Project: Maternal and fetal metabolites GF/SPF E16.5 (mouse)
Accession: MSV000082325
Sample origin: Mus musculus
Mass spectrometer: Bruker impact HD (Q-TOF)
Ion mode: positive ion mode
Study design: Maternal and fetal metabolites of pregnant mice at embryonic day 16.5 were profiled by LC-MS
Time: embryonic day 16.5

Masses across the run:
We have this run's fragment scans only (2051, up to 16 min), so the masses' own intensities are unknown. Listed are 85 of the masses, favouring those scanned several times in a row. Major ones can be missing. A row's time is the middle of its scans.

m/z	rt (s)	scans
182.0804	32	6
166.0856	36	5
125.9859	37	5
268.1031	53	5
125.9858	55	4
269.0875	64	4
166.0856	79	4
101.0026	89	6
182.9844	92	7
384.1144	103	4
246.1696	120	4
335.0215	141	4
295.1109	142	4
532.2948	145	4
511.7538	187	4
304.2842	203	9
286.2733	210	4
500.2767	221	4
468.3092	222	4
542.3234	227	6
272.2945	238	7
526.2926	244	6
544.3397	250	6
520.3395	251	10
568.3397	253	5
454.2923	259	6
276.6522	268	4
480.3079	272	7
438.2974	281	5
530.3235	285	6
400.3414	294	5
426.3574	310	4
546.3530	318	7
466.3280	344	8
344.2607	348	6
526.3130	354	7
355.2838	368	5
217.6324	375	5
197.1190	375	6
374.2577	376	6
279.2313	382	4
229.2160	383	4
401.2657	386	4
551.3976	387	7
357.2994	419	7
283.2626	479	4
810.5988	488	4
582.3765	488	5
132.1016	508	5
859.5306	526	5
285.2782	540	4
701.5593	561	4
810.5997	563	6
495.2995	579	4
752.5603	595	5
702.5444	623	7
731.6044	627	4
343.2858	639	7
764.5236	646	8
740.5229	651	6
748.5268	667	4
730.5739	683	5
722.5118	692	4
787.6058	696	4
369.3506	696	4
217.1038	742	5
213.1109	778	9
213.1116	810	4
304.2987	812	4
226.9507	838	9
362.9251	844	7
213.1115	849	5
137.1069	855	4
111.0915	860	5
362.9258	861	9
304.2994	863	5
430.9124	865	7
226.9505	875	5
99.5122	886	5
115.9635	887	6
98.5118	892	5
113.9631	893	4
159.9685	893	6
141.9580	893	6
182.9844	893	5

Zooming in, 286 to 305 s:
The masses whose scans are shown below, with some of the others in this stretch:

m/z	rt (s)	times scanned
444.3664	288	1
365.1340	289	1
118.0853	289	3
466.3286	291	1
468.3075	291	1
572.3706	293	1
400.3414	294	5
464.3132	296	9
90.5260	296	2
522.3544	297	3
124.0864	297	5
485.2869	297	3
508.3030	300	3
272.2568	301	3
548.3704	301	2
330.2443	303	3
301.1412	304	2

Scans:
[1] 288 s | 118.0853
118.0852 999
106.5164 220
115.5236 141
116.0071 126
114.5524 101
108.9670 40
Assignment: Tentative composition C5H12NO2+. A better scan would help confirm this.

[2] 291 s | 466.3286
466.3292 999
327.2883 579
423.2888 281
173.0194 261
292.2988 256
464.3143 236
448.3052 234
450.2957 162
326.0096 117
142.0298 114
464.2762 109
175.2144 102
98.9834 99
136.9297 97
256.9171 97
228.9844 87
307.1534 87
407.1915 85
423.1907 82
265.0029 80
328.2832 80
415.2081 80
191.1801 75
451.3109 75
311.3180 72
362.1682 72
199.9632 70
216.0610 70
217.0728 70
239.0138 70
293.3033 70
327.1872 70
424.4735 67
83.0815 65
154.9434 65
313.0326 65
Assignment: Tentative composition C23H49NO6P+.

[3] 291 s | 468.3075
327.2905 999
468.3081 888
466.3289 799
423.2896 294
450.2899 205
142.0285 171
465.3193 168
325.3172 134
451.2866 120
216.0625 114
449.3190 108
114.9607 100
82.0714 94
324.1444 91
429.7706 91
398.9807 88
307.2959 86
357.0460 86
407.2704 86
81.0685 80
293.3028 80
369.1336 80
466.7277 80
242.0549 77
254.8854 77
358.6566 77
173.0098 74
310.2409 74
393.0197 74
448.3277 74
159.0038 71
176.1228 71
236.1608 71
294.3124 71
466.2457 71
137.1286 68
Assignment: [M+H]+ of LPE 17:0, C22H46NO7P (rule-based lipid annotation). The spectrum gives chain length, not branching or attachment site.
Peak assignments: m/z 468.3081 precursor; m/z 327.2905 C20H39O3+; m/z 294.3124 C20H40N+; m/z 216.0625 C5H15NO6P+; m/z 159.0038 C2H8O6P+; m/z 81.0685 C6H9+

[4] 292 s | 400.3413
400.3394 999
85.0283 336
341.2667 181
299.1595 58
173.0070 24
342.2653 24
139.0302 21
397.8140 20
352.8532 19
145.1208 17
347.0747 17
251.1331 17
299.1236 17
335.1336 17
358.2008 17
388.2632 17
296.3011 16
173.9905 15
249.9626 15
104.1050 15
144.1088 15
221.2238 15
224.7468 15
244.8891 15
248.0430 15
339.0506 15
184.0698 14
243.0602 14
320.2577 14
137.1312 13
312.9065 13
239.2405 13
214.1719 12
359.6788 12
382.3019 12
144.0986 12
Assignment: Ion formula C23H46NO4+; adduct and structure open. Estimated probability 1.00. Likely class: Fatty Acyls.
Peak assignments: m/z 400.3394 precursor; m/z 341.2667 C20H37O4+ loss of C3H9N; m/z 320.2577 C20H34NO2+; m/z 221.2238 C16H29+; m/z 145.1208 C8H17O2+; m/z 137.1312 C10H17+; m/z 85.0283 C4H5O2+

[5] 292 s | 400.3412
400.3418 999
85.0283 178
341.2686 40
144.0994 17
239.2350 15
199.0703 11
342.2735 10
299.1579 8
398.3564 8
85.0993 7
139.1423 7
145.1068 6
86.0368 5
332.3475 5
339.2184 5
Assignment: Ion formula C23H46NO4+; adduct and structure open. Estimated probability 1.00. Likely class: Fatty Acyls.
Peak assignments: m/z 400.3418 precursor; m/z 341.2686 C20H37O4+ loss of C3H9N; m/z 239.2350 C16H31O+; m/z 85.0283 C4H5O2+

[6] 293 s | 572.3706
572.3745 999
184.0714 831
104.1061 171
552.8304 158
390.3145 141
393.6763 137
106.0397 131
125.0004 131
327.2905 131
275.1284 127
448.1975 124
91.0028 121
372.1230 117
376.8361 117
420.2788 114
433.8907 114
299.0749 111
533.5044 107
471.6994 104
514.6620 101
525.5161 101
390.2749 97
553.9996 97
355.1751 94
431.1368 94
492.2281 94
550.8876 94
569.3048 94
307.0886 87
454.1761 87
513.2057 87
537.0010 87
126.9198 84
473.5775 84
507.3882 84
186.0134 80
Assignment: Level 3: LPC 22:4 | C30H54NO7P | [M+H]+. Double-bond position and branching are not determined.
Peak assignments: m/z 572.3745 precursor; m/z 420.2788 C25H41O3P+•; m/z 275.1284 C16H19O4+; m/z 184.0714 C5H15NO4P+; m/z 125.0004 C2H6O4P+; m/z 106.0397 C7H6O+•; m/z 104.1061 C5H14NO+; m/z 91.0028 C2H3O4+

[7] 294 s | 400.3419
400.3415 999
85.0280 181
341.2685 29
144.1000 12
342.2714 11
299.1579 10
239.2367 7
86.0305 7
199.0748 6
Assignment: Lipid: CAR 16:0 (C23H45NO4, [M+H]+).
Peak assignments: m/z 400.3415 precursor; m/z 341.2685 C20H37O4+ loss of C3H9N; m/z 85.0280 C4H5O2+

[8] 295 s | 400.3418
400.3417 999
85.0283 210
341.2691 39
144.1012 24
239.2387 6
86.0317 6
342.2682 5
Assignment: [M+H]+ of CAR 16:0, C23H45NO4 (rule-based lipid annotation).
Peak assignments: m/z 400.3417 precursor; m/z 341.2691 C20H37O4+ loss of C3H9N; m/z 144.1012 C7H14NO2+; m/z 85.0283 C4H5O2+

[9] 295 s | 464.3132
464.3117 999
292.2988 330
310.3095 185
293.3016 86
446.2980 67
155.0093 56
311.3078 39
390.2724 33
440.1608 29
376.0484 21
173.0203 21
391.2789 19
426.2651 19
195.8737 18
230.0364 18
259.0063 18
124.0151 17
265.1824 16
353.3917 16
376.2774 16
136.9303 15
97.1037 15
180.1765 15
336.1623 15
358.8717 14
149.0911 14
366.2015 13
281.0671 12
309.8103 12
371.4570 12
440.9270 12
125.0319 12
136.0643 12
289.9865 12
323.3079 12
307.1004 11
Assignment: C23H46NO6P, [M+H]+: LPE O-18:2 or an isomer (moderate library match).
Peak assignments: m/z 464.3117 precursor; m/z 390.2724 C20H41NO4P+ loss of C3H6O2; m/z 310.3095 C20H40NO+; m/z 292.2988 C20H38N+; m/z 173.0203 C3H10O6P+; m/z 155.0093 C3H8O5P+

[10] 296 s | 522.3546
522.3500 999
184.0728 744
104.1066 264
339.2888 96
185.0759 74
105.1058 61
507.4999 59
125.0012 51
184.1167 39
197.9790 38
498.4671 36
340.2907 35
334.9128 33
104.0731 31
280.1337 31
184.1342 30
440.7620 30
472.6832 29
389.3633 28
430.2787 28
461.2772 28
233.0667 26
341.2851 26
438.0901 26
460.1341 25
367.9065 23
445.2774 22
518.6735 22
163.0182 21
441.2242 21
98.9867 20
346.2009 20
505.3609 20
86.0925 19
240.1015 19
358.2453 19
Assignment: LPC 18:1, C26H52NO7P, [M+H]+; lysophosphatidylcholine by its class-specific fragments. Double-bond position and branching are not determined.
Peak assignments: m/z 522.3500 precursor; m/z 339.2888 C21H39O3+; m/z 197.9790 C3H5NO7P+; m/z 184.0728 C5H15NO4P+; m/z 104.1066 C5H14NO+

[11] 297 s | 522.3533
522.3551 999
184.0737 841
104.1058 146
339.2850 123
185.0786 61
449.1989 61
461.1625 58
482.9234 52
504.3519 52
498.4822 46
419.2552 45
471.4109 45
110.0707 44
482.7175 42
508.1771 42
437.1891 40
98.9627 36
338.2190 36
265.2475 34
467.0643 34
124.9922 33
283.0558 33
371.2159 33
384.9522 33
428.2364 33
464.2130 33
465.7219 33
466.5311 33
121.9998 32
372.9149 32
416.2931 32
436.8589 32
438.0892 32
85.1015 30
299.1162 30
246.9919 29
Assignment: LPC 18:1, C26H52NO7P, [M+H]+; lysophosphatidylcholine by its class-specific fragments. Double-bond position and branching are not determined.
Peak assignments: m/z 522.3551 precursor; m/z 419.2552 C21H40O6P+; m/z 104.1058 C5H14NO+

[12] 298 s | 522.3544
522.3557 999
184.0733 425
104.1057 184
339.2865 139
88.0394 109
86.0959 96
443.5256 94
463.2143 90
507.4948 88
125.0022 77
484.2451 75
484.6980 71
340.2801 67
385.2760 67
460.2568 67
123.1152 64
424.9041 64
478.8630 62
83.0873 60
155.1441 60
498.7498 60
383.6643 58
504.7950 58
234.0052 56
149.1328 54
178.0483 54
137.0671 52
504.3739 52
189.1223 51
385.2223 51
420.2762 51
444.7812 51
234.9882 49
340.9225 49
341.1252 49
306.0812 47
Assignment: [M+H]+ of LPC 18:1, C26H52NO7P (rule-based lipid annotation). The chain is known only by its carbons and double bonds.
Peak assignments: m/z 522.3557 precursor; m/z 420.2762 C25H41O3P+•; m/z 339.2865 C21H39O3+; m/z 184.0733 C5H15NO4P+; m/z 178.0483 C9H8NO3+; m/z 149.1328 C11H17+; m/z 123.1152 C9H15+; m/z 104.1057 C5H14NO+; m/z 88.0394 C3H6NO2+; m/z 86.0959 C5H12N+

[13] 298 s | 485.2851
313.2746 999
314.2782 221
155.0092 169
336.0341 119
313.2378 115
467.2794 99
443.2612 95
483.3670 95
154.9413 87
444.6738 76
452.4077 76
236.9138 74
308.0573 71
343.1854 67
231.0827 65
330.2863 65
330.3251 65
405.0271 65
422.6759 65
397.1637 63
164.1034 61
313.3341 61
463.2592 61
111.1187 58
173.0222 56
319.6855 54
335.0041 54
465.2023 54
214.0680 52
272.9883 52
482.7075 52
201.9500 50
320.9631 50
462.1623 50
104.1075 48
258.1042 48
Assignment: Probably LPG 16:0, C22H45O9P, as [M+H]+. Estimated probability 0.75.
Peak assignments: m/z 343.1854 C14H32O7P+; m/z 313.2746 C19H37O3+; m/z 313.2378 C18H33O4+; m/z 155.0092 C3H8O5P+

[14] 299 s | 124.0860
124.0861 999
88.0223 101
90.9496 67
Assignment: Tentative composition C6H10N3+. A better scan would help confirm this.

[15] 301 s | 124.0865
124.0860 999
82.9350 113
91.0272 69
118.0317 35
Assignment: C6H10N3+; most likely C6H9N3 as [M+H]+. No structure assigned.

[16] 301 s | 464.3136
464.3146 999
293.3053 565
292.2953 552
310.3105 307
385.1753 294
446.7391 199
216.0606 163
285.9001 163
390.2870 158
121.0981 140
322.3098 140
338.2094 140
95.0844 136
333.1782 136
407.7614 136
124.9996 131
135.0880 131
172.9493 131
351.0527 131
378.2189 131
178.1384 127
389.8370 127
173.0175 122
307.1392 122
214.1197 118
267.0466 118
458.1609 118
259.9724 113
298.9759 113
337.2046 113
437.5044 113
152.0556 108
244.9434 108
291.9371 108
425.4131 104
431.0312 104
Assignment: Ion formula C23H47NO6P+; adduct and structure open. A better scan would help confirm this.

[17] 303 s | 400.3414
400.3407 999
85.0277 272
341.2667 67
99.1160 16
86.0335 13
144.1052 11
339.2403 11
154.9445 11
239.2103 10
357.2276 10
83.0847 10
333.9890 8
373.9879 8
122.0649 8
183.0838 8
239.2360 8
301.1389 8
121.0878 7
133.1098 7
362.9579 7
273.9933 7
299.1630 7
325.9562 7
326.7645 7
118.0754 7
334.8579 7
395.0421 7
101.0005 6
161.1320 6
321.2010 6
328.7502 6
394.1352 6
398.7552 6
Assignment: Ion formula C23H46NO4+; adduct and structure open. Estimated probability 1.00. Likely class: Fatty Acyls.
Peak assignments: m/z 400.3407 precursor; m/z 341.2667 C20H37O4+ loss of C3H9N; m/z 99.1160 C7H15+; m/z 85.0277 C4H5O2+

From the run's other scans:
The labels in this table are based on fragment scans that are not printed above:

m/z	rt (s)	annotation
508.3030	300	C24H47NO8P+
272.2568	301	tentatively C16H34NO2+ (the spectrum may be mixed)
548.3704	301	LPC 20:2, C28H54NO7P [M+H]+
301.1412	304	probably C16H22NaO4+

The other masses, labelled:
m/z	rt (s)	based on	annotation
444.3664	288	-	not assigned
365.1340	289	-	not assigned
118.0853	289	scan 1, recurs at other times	tentatively C5H12NO2+ (perhaps background, or a peak's tail)
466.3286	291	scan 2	tentatively C23H49NO6P+
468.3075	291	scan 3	LPE 17:0, C22H46NO7P [M+H]+
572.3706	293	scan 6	LPC 22:4, C30H54NO7P [M+H]+
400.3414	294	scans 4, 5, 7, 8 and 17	CAR 16:0, C23H45NO4 [M+H]+
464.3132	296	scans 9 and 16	tentatively LPE O-18:2 or an isomer, C23H46NO6P [M+H]+
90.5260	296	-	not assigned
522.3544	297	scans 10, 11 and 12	LPC 18:1, C26H52NO7P [M+H]+
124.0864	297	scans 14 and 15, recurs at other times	probably C6H9N3 [M+H]+ (perhaps background, or a peak's tail)
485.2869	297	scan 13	likely LPG 16:0, C22H45O9P [M+H]+
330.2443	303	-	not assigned